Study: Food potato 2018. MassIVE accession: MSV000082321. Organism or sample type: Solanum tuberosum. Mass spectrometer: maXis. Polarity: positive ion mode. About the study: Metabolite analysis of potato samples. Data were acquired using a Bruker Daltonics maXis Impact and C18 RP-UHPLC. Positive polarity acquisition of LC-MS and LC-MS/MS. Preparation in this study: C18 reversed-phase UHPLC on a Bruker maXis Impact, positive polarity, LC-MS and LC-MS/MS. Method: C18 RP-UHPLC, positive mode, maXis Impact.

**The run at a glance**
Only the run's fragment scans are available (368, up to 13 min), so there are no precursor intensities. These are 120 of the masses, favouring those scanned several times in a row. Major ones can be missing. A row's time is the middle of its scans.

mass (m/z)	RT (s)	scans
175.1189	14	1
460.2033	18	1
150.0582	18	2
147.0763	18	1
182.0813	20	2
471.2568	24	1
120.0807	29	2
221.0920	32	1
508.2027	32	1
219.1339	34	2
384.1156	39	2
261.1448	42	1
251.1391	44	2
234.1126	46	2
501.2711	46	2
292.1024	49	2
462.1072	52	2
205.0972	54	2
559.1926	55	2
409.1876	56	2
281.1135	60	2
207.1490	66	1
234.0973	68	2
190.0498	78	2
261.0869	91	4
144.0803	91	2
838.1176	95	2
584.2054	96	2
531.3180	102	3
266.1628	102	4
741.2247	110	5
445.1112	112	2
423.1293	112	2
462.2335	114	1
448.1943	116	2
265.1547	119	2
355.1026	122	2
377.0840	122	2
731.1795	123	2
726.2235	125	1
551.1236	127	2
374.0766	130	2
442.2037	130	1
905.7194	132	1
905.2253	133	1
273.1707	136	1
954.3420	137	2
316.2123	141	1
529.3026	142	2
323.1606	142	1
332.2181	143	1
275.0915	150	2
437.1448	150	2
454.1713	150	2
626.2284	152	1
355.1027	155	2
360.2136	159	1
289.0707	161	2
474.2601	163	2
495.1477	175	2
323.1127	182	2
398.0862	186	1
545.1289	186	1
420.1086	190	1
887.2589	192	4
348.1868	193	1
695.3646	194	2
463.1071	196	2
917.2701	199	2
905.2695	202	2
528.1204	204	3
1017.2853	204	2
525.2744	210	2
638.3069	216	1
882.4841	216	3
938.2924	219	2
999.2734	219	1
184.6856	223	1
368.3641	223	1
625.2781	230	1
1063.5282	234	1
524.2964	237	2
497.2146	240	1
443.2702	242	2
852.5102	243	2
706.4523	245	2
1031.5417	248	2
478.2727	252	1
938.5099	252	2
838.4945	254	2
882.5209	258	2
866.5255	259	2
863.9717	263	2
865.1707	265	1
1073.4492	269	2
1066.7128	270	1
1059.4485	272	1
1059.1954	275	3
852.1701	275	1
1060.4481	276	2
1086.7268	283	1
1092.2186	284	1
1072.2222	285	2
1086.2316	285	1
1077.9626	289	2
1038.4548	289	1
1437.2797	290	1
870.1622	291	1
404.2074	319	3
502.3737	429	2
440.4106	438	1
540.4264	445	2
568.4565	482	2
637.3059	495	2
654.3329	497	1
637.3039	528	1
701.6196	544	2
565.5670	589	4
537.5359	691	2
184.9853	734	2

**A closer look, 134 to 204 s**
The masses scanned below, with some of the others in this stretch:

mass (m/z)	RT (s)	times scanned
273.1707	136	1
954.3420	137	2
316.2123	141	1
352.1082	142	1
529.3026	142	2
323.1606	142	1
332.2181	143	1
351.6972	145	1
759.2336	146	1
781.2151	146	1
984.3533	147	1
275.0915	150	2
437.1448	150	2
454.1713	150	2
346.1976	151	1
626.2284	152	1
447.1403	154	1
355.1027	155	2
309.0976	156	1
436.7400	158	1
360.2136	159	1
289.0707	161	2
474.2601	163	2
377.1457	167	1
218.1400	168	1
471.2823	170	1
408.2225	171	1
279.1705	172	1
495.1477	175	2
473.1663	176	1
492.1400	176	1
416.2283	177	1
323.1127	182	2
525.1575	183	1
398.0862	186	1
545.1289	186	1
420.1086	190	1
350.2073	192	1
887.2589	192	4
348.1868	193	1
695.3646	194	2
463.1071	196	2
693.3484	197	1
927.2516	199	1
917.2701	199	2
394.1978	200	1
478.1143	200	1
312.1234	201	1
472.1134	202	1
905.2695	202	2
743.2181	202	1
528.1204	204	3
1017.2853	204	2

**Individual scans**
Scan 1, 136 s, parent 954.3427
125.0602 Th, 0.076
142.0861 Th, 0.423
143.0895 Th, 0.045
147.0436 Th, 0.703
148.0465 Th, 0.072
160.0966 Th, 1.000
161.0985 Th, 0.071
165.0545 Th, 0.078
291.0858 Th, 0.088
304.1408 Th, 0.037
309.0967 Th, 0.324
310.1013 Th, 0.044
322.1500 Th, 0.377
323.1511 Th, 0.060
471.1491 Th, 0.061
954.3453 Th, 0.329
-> Best ion formula, uncertain: C40H60NO25+. (p = 0.57).
Assigned peaks:
m/z 125.0602 C7H9O2+
m/z 142.0861 C7H12NO2+
m/z 147.0436 C9H7O2+
m/z 160.0966 C7H14NO3+
m/z 165.0545 C9H9O3+
m/z 291.0858 C15H15O6+
m/z 309.0967 C15H17O7+
m/z 322.1500 C13H24NO8+
m/z 471.1491 C21H27O12+
m/z 954.3453 precursor

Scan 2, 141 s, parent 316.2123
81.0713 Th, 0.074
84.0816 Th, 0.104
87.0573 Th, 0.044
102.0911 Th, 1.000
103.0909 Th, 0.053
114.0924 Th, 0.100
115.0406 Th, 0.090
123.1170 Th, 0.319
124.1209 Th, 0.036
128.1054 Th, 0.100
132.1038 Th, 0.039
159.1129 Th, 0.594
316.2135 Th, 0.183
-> Likely formula C16H29NO5 ([M+H]+, ion C16H30NO5+). This scan alone may not settle the call. (p = 0.85).
Assigned peaks:
m/z 84.0816 C5H10N+
m/z 102.0911 C5H12NO+
m/z 123.1170 C9H15+
m/z 316.2135 precursor
Possible structures for C16H29NO5 [M+H]+ (probability):
COC(=O)CCC(=O)OCCN1C(C)(C)CC(O)CC1(C)C: 0.09
CC1(C)CC(OC(=O)CCCC(=O)O)CC(C)(C)N1CCO (in silico): 0.03
none of these: 0.88

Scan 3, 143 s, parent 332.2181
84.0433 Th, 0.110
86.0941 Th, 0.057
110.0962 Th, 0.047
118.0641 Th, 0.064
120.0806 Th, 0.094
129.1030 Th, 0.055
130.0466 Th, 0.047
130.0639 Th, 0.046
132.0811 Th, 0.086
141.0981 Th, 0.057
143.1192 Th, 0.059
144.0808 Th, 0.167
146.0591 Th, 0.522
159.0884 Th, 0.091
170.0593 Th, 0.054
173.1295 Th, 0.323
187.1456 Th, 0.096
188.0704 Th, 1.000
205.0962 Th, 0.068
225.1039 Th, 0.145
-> Ion formula C15H30N3O5+; adduct and structure open. This scan alone may not settle the call. Some main peaks are unassigned, so the spectrum may be mixed.

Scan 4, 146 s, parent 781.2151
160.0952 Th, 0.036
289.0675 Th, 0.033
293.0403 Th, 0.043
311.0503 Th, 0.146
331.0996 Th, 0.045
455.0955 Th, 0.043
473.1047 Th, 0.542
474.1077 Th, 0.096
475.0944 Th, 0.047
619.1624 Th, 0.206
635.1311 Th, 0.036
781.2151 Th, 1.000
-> Likely formula C33H42O20 ([M+Na]+, ion C33H42NaO20+). (p = 0.89).
Assigned peaks:
m/z 289.0675 C13H14NaO6+
m/z 331.0996 C12H20NaO9+
m/z 473.1047 C21H22NaO11+
m/z 475.0944 C15H23O17+
m/z 619.1624 C27H32NaO15+
m/z 781.2151 precursor
Possible structures for C33H42O20 [M+Na]+ (probability):
CC1OC(OCC2OC(OC3=C(c4ccc(O)c(O)c4)OC4C=C(O)C=C(OC5OC(CO)C(O)C(O)C5O)C4=C3)C(O)C(O)C2O)C(O)C(O)C1O: 0.12
CC1OC(OCC2OC(Oc3cc(O)c4c(c3)OC(c3ccc(OC5OC(CO)C(O)C(O)C5O)c(O)c3)CC4=O)C(O)C(O)C2O)C(O)C(O)C1O: 0.07
none of these: 0.81

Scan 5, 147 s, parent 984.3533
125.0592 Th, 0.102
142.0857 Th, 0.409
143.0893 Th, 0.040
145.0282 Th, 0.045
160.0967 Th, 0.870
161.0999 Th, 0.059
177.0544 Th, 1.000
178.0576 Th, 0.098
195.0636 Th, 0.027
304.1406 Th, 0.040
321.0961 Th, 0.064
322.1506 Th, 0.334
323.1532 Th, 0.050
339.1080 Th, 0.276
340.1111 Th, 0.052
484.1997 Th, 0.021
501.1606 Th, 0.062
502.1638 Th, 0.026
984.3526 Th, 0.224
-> Best ion formula, uncertain: C41H62NO26+. (p = 0.57).
Assigned peaks:
m/z 125.0592 C7H9O2+
m/z 142.0857 C7H12NO2+
m/z 145.0282 C9H5O2+
m/z 160.0967 C7H14NO3+
m/z 177.0544 C10H9O3+
m/z 321.0961 C16H17O7+
m/z 322.1506 C13H24NO8+
m/z 339.1080 C16H19O8+
m/z 501.1606 C22H29O13+
m/z 984.3526 precursor

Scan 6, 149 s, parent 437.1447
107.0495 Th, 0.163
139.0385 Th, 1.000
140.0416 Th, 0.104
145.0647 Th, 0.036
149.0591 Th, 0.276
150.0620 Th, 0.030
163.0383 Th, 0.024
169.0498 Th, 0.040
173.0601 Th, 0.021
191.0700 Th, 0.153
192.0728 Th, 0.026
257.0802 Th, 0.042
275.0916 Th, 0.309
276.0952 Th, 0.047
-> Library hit: C1(O)C(O)C(CO)OC(Oc2cc(O)c3c(c2)OC(c2ccc(O)cc2)C(O)C3)C1O; C21H24O10; [M+H]+. No standard was run, so an isomer is possible. Belongs to Phenylpropanoids and polyketides > Flavonoids.
Assigned peaks:
m/z 107.0495 C7H7O+
m/z 139.0385 C7H7O3+
m/z 145.0647 C10H9O+
m/z 149.0591 C9H9O2+
m/z 163.0383 C9H7O3+
m/z 169.0498 C8H9O4+
m/z 173.0601 C11H9O2+
m/z 191.0700 C11H11O3+
m/z 257.0802 C15H13O4+
m/z 275.0916 C15H15O5+

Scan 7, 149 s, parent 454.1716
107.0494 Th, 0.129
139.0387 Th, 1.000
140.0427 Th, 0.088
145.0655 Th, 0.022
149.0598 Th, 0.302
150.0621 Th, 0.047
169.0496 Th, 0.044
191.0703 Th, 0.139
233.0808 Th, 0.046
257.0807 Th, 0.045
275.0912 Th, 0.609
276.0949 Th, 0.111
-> Appears at about the same time as scan 6, and together they fit one molecule, C21H24O10, as [M+H]+ there and [M+NH4]+ here. Likely OCC1OC(Oc2cc(O)c3c(c2)OC(c2ccc(O)cc2)C(O)C3)C(O)C(O)C1O or a close isomer (C21H24O10, [M+NH4]+). (p = 0.90). Class: Flavonoids.
Assigned peaks:
m/z 107.0494 C7H7O+
m/z 139.0387 C7H7O3+
m/z 149.0598 C9H9O2+
m/z 169.0496 C8H9O4+
m/z 191.0703 C11H11O3+
m/z 233.0808 C13H13O4+
m/z 257.0807 C15H13O4+
m/z 275.0912 C15H15O5+
Possible structures for C21H24O10 [M+NH4]+ (probability):
OCC1OC(Oc2cc(O)c3c(c2)OC(c2ccc(O)cc2)C(O)C3)C(O)C(O)C1O: 0.25
O=C(Cc1ccc(O)cc1)Cc1c(O)cc(O)cc1OC1OC(CO)C(O)C(O)C1O: 0.04
none of these: 0.71

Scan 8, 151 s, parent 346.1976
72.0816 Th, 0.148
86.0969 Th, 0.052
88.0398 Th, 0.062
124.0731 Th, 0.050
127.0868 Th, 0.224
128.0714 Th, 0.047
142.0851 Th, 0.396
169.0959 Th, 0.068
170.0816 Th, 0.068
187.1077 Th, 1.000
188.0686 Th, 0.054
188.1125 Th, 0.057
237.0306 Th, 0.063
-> [M+H]+ of C15H27N3O6; a weak lead is Asp-Val-Leu, CC(C)CC(NC(=O)C(NC(=O)C(N)CC(=O)O)C(C)C)C(=O)O or something close to it. (p = 0.51). Class: Polypeptides.
Assigned peaks:
m/z 72.0816 C4H10N+
m/z 86.0969 C5H12N+
m/z 88.0398 C3H6NO2+
m/z 127.0868 C6H11N2O+
m/z 128.0714 C6H10NO2+
m/z 142.0851 C7H12NO2+
m/z 170.0816 C8H12NO3+
m/z 187.1077 C8H15N2O3+
Possible structures for C15H27N3O6 [M+H]+ (probability):
Asp-Val-Leu, CC(C)CC(NC(=O)C(NC(=O)C(N)CC(=O)O)C(C)C)C(=O)O: 0.18
Asp-Val-Ile, CCC(C)C(NC(=O)C(NC(=O)C(N)CC(=O)O)C(C)C)C(=O)O: 0.08
none of these: 0.74

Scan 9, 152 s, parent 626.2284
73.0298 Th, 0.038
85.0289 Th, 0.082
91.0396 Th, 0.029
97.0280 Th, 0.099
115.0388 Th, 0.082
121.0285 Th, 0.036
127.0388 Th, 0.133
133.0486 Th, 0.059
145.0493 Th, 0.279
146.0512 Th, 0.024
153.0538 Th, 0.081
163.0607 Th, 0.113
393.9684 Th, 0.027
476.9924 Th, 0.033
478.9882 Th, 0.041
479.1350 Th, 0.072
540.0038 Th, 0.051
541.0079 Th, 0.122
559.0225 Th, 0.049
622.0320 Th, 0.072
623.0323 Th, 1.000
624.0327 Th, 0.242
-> Likely formula C25H36O17 ([M+NH4]+, ion C25H40NO17+). Some main peaks are unassigned, so the spectrum may be mixed.

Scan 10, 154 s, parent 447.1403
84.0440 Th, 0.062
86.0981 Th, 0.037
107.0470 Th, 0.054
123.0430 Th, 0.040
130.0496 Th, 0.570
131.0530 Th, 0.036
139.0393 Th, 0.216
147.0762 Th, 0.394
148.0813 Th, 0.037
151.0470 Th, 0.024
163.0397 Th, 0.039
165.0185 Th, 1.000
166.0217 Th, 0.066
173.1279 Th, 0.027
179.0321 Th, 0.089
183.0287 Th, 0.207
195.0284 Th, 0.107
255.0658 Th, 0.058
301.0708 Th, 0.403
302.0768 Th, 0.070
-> Fragments with one fitting formula: 147.0762 C5H11N2O3+, 139.0393 C7H7O3+, 130.0496 C5H8NO3+, 84.0440 C4H6NO+.

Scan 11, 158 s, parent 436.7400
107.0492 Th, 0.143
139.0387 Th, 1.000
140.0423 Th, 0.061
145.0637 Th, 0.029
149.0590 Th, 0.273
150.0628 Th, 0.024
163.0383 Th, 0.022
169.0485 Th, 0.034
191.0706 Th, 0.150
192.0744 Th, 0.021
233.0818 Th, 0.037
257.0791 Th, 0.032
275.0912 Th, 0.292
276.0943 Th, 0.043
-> Fragments with one fitting formula: 139.0387 C7H7O3+, 107.0492 C7H7O+.

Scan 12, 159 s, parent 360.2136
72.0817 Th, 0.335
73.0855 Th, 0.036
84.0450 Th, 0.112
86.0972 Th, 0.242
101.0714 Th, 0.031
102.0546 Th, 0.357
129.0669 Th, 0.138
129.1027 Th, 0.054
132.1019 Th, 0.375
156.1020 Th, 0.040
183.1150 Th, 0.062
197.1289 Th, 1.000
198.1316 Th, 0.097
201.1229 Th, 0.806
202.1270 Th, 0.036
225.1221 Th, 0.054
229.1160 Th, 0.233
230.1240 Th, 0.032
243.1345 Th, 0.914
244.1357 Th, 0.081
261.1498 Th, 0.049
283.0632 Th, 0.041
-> Likely formula C16H29N3O6 ([M+H]+, ion C16H30N3O6+). (p = 0.97).
Assigned peaks:
m/z 84.0450 C4H6NO+
m/z 86.0972 C5H12N+
m/z 102.0546 C4H8NO2+
m/z 129.1027 C6H13N2O+
m/z 132.1019 C6H14NO2+
m/z 156.1020 C8H14NO2+
m/z 197.1289 C10H17N2O2+
m/z 201.1229 C9H17N2O3+
m/z 225.1221 C11H17N2O3+
m/z 243.1345 C11H19N2O4+
Possible structures for C16H29N3O6 [M+H]+ (probability):
Val-Glu-Leu, CC(C)CC(NC(=O)C(CCC(=O)O)NC(=O)C(N)C(C)C)C(=O)O: 0.11
Glu-Leu-Val, CC(C)CC(NC(=O)C(N)CCC(=O)O)C(=O)NC(C(=O)O)C(C)C: 0.06
Val-Glu-Ile, CCC(C)C(NC(=O)C(CCC(=O)O)NC(=O)C(N)C(C)C)C(=O)O: 0.06
Glu-Val-Leu, CC(C)CC(NC(=O)C(NC(=O)C(N)CCC(=O)O)C(C)C)C(=O)O: 0.04
Glu-Ile-Val, CCC(C)C(NC(=O)C(N)CCC(=O)O)C(=O)NC(C(=O)O)C(C)C: 0.03
none of these: 0.70

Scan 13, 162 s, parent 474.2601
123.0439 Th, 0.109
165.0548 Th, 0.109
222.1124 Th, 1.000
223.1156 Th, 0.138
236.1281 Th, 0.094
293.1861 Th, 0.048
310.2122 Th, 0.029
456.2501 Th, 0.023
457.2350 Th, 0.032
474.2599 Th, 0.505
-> Likely Di-dihydrocaffeoyl spermidine, O=C(CCc1ccc(O)c(O)c1)NCCCCNCCCNC(=O)CCc1ccc(O)c(O)c1 (C25H35N3O6, [M+H]+). (p = 0.81). Class: Phenols.
Assigned peaks:
m/z 123.0439 C7H7O2+ (*Cc1ccc(O)c(O)c1)
m/z 165.0548 C9H9O3+ (*C(=O)CCc1ccc(O)c(O)c1)
m/z 222.1124 C12H16NO3+ (*CCCNC(=O)CCc1ccc(O)c(O)c1)
m/z 236.1281 C13H18NO3+ (*CCCCNC(=O)CCc1ccc(O)c(O)c1)
m/z 293.1861 C16H25N2O3+
m/z 474.2599 precursor
Possible structures for C25H35N3O6 [M+H]+ (probability):
Di-dihydrocaffeoyl spermidine, O=C(CCc1ccc(O)c(O)c1)NCCCCNCCCNC(=O)CCc1ccc(O)c(O)c1: 0.81
NCCCCN(CCCNC(=O)CCc1ccc(O)c(O)c1)C(=O)CCc1ccc(O)c(O)c1: 0.06
NCCCNCCCCN(C(=O)CCc1ccc(O)c(O)c1)C(=O)CCc1ccc(O)c(O)c1: 0.03
NCCCN(CCCCNC(=O)CCc1ccc(O)c(O)c1)C(=O)CCc1ccc(O)c(O)c1: 0.03
none of these: 0.07

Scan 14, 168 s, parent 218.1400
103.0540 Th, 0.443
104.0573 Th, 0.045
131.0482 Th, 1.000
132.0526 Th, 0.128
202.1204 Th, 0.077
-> No confident match or formula.

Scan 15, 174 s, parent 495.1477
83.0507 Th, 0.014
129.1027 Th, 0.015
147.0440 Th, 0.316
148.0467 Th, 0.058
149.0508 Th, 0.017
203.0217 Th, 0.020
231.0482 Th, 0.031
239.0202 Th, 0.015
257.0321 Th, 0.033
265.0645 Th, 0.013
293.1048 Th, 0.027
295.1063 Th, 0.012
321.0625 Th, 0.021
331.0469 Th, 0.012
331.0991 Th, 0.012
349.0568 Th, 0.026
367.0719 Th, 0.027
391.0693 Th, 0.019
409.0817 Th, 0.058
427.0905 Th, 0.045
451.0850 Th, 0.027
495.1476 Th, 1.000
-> Likely formula C21H28O12 ([M+Na]+, ion C21H28NaO12+). Another ion of the same compound would help confirm this. (p = 0.87).
Assigned peaks:
m/z 147.0440 C9H7O2+
m/z 231.0482 C7H12NaO7+
m/z 451.0850 C18H20NaO12+
m/z 495.1476 precursor

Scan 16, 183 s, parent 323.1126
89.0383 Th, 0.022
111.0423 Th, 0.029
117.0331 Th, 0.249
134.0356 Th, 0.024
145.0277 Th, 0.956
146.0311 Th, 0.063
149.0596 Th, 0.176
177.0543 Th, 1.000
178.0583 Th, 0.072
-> [M+H-H2O]+ of C16H20O8; a weak lead is COc1cc(C=CC(=O)OC2C(C)OC(O)C(O)C2O)ccc1O or something close to it. (p = 0.52). Class: Cinnamic acids and derivatives.
Assigned peaks:
m/z 117.0331 C8H5O+
m/z 145.0277 C9H5O2+
m/z 149.0596 C9H9O2+
m/z 177.0543 C10H9O3+
Possible structures for C16H20O8 [M+H-H2O]+ (probability):
COc1cc(C=CC(=O)OC2C(C)OC(O)C(O)C2O)ccc1O: 0.40
COc1cc(C=CC(=O)OC2C(O)C(C)OC(O)C2O)ccc1O: 0.06
COc1cc(C=CC(=O)OC2C(O)OC(C)C(O)C2O)ccc1O: 0.06
none of these: 0.48

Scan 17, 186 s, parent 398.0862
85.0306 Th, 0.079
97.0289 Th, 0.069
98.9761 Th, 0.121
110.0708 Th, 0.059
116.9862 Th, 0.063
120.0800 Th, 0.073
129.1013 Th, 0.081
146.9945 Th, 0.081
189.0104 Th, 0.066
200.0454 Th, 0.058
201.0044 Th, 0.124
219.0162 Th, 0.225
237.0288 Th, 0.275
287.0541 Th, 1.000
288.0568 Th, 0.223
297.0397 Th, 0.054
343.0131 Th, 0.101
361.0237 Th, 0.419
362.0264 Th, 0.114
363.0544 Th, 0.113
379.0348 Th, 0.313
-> Fragments with one fitting formula: 120.0800 C8H10N+, 110.0708 C5H8N3+, 97.0289 C5H5O2+.

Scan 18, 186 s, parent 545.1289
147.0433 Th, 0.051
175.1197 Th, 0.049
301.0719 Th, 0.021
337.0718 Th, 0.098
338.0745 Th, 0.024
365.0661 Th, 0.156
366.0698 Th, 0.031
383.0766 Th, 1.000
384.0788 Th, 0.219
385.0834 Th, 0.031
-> Mass differences fit C6H10O5 to 383.0766, C6H12O6 to 365.0661.

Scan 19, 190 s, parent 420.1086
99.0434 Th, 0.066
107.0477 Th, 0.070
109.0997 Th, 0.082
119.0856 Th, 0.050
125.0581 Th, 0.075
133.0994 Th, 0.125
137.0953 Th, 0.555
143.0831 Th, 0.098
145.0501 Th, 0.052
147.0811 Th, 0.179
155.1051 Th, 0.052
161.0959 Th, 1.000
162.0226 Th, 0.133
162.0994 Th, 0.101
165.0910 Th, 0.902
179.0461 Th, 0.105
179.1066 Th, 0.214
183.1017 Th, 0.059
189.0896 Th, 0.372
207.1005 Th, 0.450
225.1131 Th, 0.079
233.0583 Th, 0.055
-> Likely formula C15H21N3O9S ([M+H]+, ion C15H22N3O9S+). (p = 0.82). Class: Carboxylic acids and derivatives. This scan alone may not settle the call.
Assigned peaks:
m/z 99.0434 C5H7O2+
m/z 119.0856 C9H11+
m/z 137.0953 C9H13O+
m/z 145.0501 C6H9O4+
m/z 147.0811 C10H11O+
m/z 161.0959 C11H13O+
m/z 162.0226 C5H8NO3S+
m/z 165.0910 C10H13O2+
m/z 179.1066 C11H15O2+
m/z 183.1017 C10H15O3+
m/z 189.0896 C10H11N3O+•
m/z 207.1005 C12H15O3+
m/z 233.0583 C8H13N2O4S+

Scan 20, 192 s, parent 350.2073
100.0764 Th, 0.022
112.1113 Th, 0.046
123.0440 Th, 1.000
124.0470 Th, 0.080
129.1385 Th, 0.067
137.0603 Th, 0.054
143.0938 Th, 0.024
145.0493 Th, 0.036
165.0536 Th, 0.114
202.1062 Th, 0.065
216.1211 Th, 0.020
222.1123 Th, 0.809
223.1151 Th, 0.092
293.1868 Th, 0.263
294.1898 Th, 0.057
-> Ranked ion formulas (unconfirmed): C18H28N3O4+ 0.53. If right, neutral C18H27N3O4, [M+H]+. If C18H28N3O4+: fragment formulas: 293.1868 C16H25N2O3+, 222.1123 C12H16NO3+, 202.1062 C9H16NO4+, 165.0536 C9H9O3+, 137.0603 C8H9O2+, 129.1385 C7H17N2+, 123.0440 C7H7O2+, 112.1113 C7H14N+.

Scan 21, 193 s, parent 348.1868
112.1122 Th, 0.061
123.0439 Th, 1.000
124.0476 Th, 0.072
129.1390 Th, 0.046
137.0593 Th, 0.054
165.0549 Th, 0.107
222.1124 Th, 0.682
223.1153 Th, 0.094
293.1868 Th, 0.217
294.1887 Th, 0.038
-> Fragments with one fitting formula: 123.0439 C7H7O2+, 112.1122 C7H14N+.

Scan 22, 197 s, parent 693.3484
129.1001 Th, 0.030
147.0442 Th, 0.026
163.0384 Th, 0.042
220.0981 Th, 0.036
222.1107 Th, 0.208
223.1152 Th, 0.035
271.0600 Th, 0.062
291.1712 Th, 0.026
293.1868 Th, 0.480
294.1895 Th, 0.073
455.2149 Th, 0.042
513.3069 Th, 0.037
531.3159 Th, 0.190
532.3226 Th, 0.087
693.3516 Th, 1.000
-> Likely O=C(C=Cc1ccc(O)c(O)c1)NCCCN(CCCCNCCCNC(=O)CCc1ccc(O)c(O)c1)C(=O)CCc1ccc(O)c(O)c1 (C37H48N4O9, [M+H]+). (p = 0.73). Class: Phenols.
Assigned peaks:
m/z 147.0442 C9H7O2+ coumaroyl acylium
m/z 163.0384 C9H7O3+ caffeoyl acylium
m/z 222.1107 C10H14N4O2+•
m/z 291.1712 C16H23N2O3+
m/z 293.1868 C16H25N2O3+ (*CCCCNCCCNC(=O)CCc1ccc(O)c(O)c1)
m/z 531.3159 C28H43N4O6+
m/z 693.3516 precursor
Possible structures for C37H48N4O9 [M+H]+ (probability):
O=C(C=Cc1ccc(O)c(O)c1)NCCCN(CCCCNCCCNC(=O)CCc1ccc(O)c(O)c1)C(=O)CCc1ccc(O)c(O)c1: 0.73
none of these: 0.27

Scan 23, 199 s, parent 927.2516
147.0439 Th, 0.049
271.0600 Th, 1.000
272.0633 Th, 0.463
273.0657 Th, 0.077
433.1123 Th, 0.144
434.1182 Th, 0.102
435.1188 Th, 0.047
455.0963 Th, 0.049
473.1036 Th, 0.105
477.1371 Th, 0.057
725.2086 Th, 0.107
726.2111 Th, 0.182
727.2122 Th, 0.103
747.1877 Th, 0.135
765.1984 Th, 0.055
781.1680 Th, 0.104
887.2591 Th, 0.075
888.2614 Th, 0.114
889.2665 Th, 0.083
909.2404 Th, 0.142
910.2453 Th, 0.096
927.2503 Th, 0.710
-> Likely formula C42H48O22 ([M+Na]+, ion C42H48NaO22+). Another ion of the same compound would help confirm this. (p = 0.83).
Assigned peaks:
m/z 147.0439 C9H7O2+
m/z 271.0600 C15H11O5+
m/z 433.1123 C21H21O10+
m/z 726.2111 C34H39NaO16+•
m/z 747.1877 C36H36NaO16+
m/z 765.1984 C36H38NaO17+
m/z 909.2404 C42H46NaO21+
m/z 927.2503 precursor

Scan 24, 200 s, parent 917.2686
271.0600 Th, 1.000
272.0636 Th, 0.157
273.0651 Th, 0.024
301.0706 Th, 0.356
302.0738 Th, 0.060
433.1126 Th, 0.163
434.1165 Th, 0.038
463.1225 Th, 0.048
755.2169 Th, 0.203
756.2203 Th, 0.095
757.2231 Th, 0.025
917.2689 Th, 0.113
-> Likely formula C43H49O22 ([M]+, ion C43H49O22+). (p = 0.86). Class: Flavonoids.
Assigned peaks:
m/z 271.0600 C15H11O5+
m/z 301.0706 C16H13O6+
m/z 433.1126 C21H21O10+
m/z 463.1225 C22H23O11+
m/z 755.2169 C37H39O17+
m/z 917.2689 precursor
Possible structures for C43H49O22 [M]+ (probability):
Pelargonidin 3-(4'''-feruloylrutinoside)-5-glucoside, COc1cc(C=CC(=O)OC2C(C)OC(OCC3OC(Oc4cc5c(OC6OC(CO)C(O)C(O)C6O)cc(O)cc5[o+]c4-c4ccc(O)cc4)C(O)C(O)C3O)C(O)C2O)ccc1O: 0.27
none of these: 0.73

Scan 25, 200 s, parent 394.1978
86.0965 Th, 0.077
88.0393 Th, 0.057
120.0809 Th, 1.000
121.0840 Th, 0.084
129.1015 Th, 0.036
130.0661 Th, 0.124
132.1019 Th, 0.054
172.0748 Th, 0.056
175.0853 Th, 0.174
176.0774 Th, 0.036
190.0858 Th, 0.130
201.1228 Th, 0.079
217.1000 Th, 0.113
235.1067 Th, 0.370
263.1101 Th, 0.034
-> Likely formula C19H27N3O6 ([M+H]+, ion C19H28N3O6+). (p = 0.98). Class: Polypeptides.
Assigned peaks:
m/z 86.0965 C5H12N+
m/z 88.0393 C3H6NO2+
m/z 120.0809 C8H10N+
m/z 132.1019 C6H14NO2+
m/z 172.0748 C11H10NO+
m/z 190.0858 C11H12NO2+
m/z 201.1228 C9H17N2O3+
m/z 217.1000 C17H13+
m/z 235.1067 C12H15N2O3+

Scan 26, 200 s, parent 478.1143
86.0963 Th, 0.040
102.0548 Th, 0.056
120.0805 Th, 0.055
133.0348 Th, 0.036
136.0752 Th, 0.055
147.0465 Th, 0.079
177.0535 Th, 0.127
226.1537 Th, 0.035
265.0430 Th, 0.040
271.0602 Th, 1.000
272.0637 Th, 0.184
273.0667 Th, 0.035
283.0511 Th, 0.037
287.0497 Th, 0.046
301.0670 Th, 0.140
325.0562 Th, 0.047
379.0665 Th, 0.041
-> Best ion formula, uncertain: C25H20NO9+. (p = 0.60).
Assigned peaks:
m/z 102.0548 C4H8NO2+
m/z 120.0805 C8H10N+
m/z 136.0752 C8H10NO+
m/z 177.0535 C10H9O3+
m/z 271.0602 C15H11O5+
m/z 325.0562 C14H13O9+

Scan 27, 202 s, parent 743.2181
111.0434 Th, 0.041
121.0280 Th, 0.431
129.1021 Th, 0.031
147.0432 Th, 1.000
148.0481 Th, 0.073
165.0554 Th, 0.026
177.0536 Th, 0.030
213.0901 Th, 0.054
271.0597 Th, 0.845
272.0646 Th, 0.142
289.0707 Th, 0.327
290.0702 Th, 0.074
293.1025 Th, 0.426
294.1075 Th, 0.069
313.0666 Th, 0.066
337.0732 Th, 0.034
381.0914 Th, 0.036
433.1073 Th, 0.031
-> Likely formula C36H38O17 ([M+H]+, ion C36H39O17+). (p = 0.87).
Assigned peaks:
m/z 111.0434 C6H7O2+
m/z 121.0280 C7H5O2+
m/z 147.0432 C9H7O2+
m/z 213.0901 C14H13O2+
m/z 271.0597 C15H11O5+
m/z 289.0707 C15H13O6+
m/z 293.1025 C15H17O6+

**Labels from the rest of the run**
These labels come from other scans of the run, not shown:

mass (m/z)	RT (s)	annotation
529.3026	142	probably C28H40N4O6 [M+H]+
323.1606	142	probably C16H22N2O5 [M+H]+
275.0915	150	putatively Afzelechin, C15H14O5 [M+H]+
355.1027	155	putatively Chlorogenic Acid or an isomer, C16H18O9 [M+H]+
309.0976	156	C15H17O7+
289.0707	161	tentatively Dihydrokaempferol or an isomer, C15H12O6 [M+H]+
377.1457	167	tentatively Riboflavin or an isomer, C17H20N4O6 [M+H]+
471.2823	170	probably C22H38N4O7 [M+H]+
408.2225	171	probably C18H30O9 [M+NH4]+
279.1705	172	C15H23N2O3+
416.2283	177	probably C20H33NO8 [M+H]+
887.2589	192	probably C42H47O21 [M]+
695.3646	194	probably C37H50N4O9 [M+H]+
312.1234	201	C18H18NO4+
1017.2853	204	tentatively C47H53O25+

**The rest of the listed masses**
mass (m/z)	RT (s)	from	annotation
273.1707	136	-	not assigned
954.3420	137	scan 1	tentatively C40H60NO25+
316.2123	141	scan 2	probably C16H29NO5 [M+H]+
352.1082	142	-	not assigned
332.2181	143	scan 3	probably C15H30N3O5+ (the spectrum may be mixed)
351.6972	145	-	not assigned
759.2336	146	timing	probably [M+H]+ of the molecule that gives 781.2151 (C33H42O20)
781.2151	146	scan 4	probably C33H42O20 [M+Na]+
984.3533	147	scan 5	tentatively C41H62NO26+
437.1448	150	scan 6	putatively OCC1OC(Oc2cc(O)c3c(c2)OC(c2ccc(O)cc2)C(O)C3)C(O)C(O)C1O or an isomer, C21H24O10 [M+H]+
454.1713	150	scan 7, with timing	probably [M+NH4]+ of the molecule that gives 437.1448 (C21H24O10)
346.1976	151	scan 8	tentatively Asp-Val-Leu or an isomer, C15H27N3O6 [M+H]+
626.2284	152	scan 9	probably C25H36O17 [M+NH4]+ (the spectrum may be mixed)
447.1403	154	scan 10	not assigned
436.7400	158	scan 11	not assigned
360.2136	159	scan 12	probably C16H29N3O6 [M+H]+
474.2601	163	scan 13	likely Di-dihydrocaffeoyl spermidine, C25H35N3O6 [M+H]+
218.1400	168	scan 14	not assigned
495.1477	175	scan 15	probably C21H28O12 [M+Na]+
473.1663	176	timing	probably [M+H]+ of the molecule that gives 495.1477 (C21H28O12)
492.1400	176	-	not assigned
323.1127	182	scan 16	tentatively COc1cc(C=CC(=O)OC2C(C)OC(O)C(O)C2O)ccc1O or an isomer, C16H20O8 [M+H-H2O]+
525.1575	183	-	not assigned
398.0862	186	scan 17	not assigned
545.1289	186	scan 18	not assigned
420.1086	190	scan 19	probably C15H21N3O9S [M+H]+
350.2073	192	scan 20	not assigned
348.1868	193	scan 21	not assigned
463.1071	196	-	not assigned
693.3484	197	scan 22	likely O=C(C=Cc1ccc(O)c(O)c1)NCCCN(CCCCNCCCNC(=O)CCc1ccc(O)c(O)c1)C(=O)CCc1ccc(O)c(O)c1, C37H48N4O9 [M+H]+
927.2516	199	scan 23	probably C42H48O22 [M+Na]+
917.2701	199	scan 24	probably C43H49O22 [M]+
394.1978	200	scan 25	probably C19H27N3O6 [M+H]+
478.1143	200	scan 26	tentatively C25H20NO9+
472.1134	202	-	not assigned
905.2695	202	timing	probably [M+H]+ of the molecule that gives 927.2516 (C42H48O22)
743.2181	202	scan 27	probably C36H38O17 [M+H]+
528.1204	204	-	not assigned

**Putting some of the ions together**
- At 146 s, 2 masses probably come from one molecule, C33H42O20: 781.2151 [M+Na]+ and 759.2336 [M+H]+.
- At 150 s, 2 masses probably come from one molecule, putatively OCC1OC(Oc2cc(O)c3c(c2)OC(c2ccc(O)cc2)C(O)C3)C(O)C(O)C1O or an isomer (C21H24O10): 437.1448 [M+H]+ and 454.1713 [M+NH4]+.
- At 175 s, 2 masses probably come from one molecule, C21H28O12: 495.1477 [M+Na]+ and 473.1663 [M+H]+.
- At 199 s, 2 masses probably come from one molecule, C42H48O22: 927.2516 [M+Na]+ and 905.2695 [M+H]+.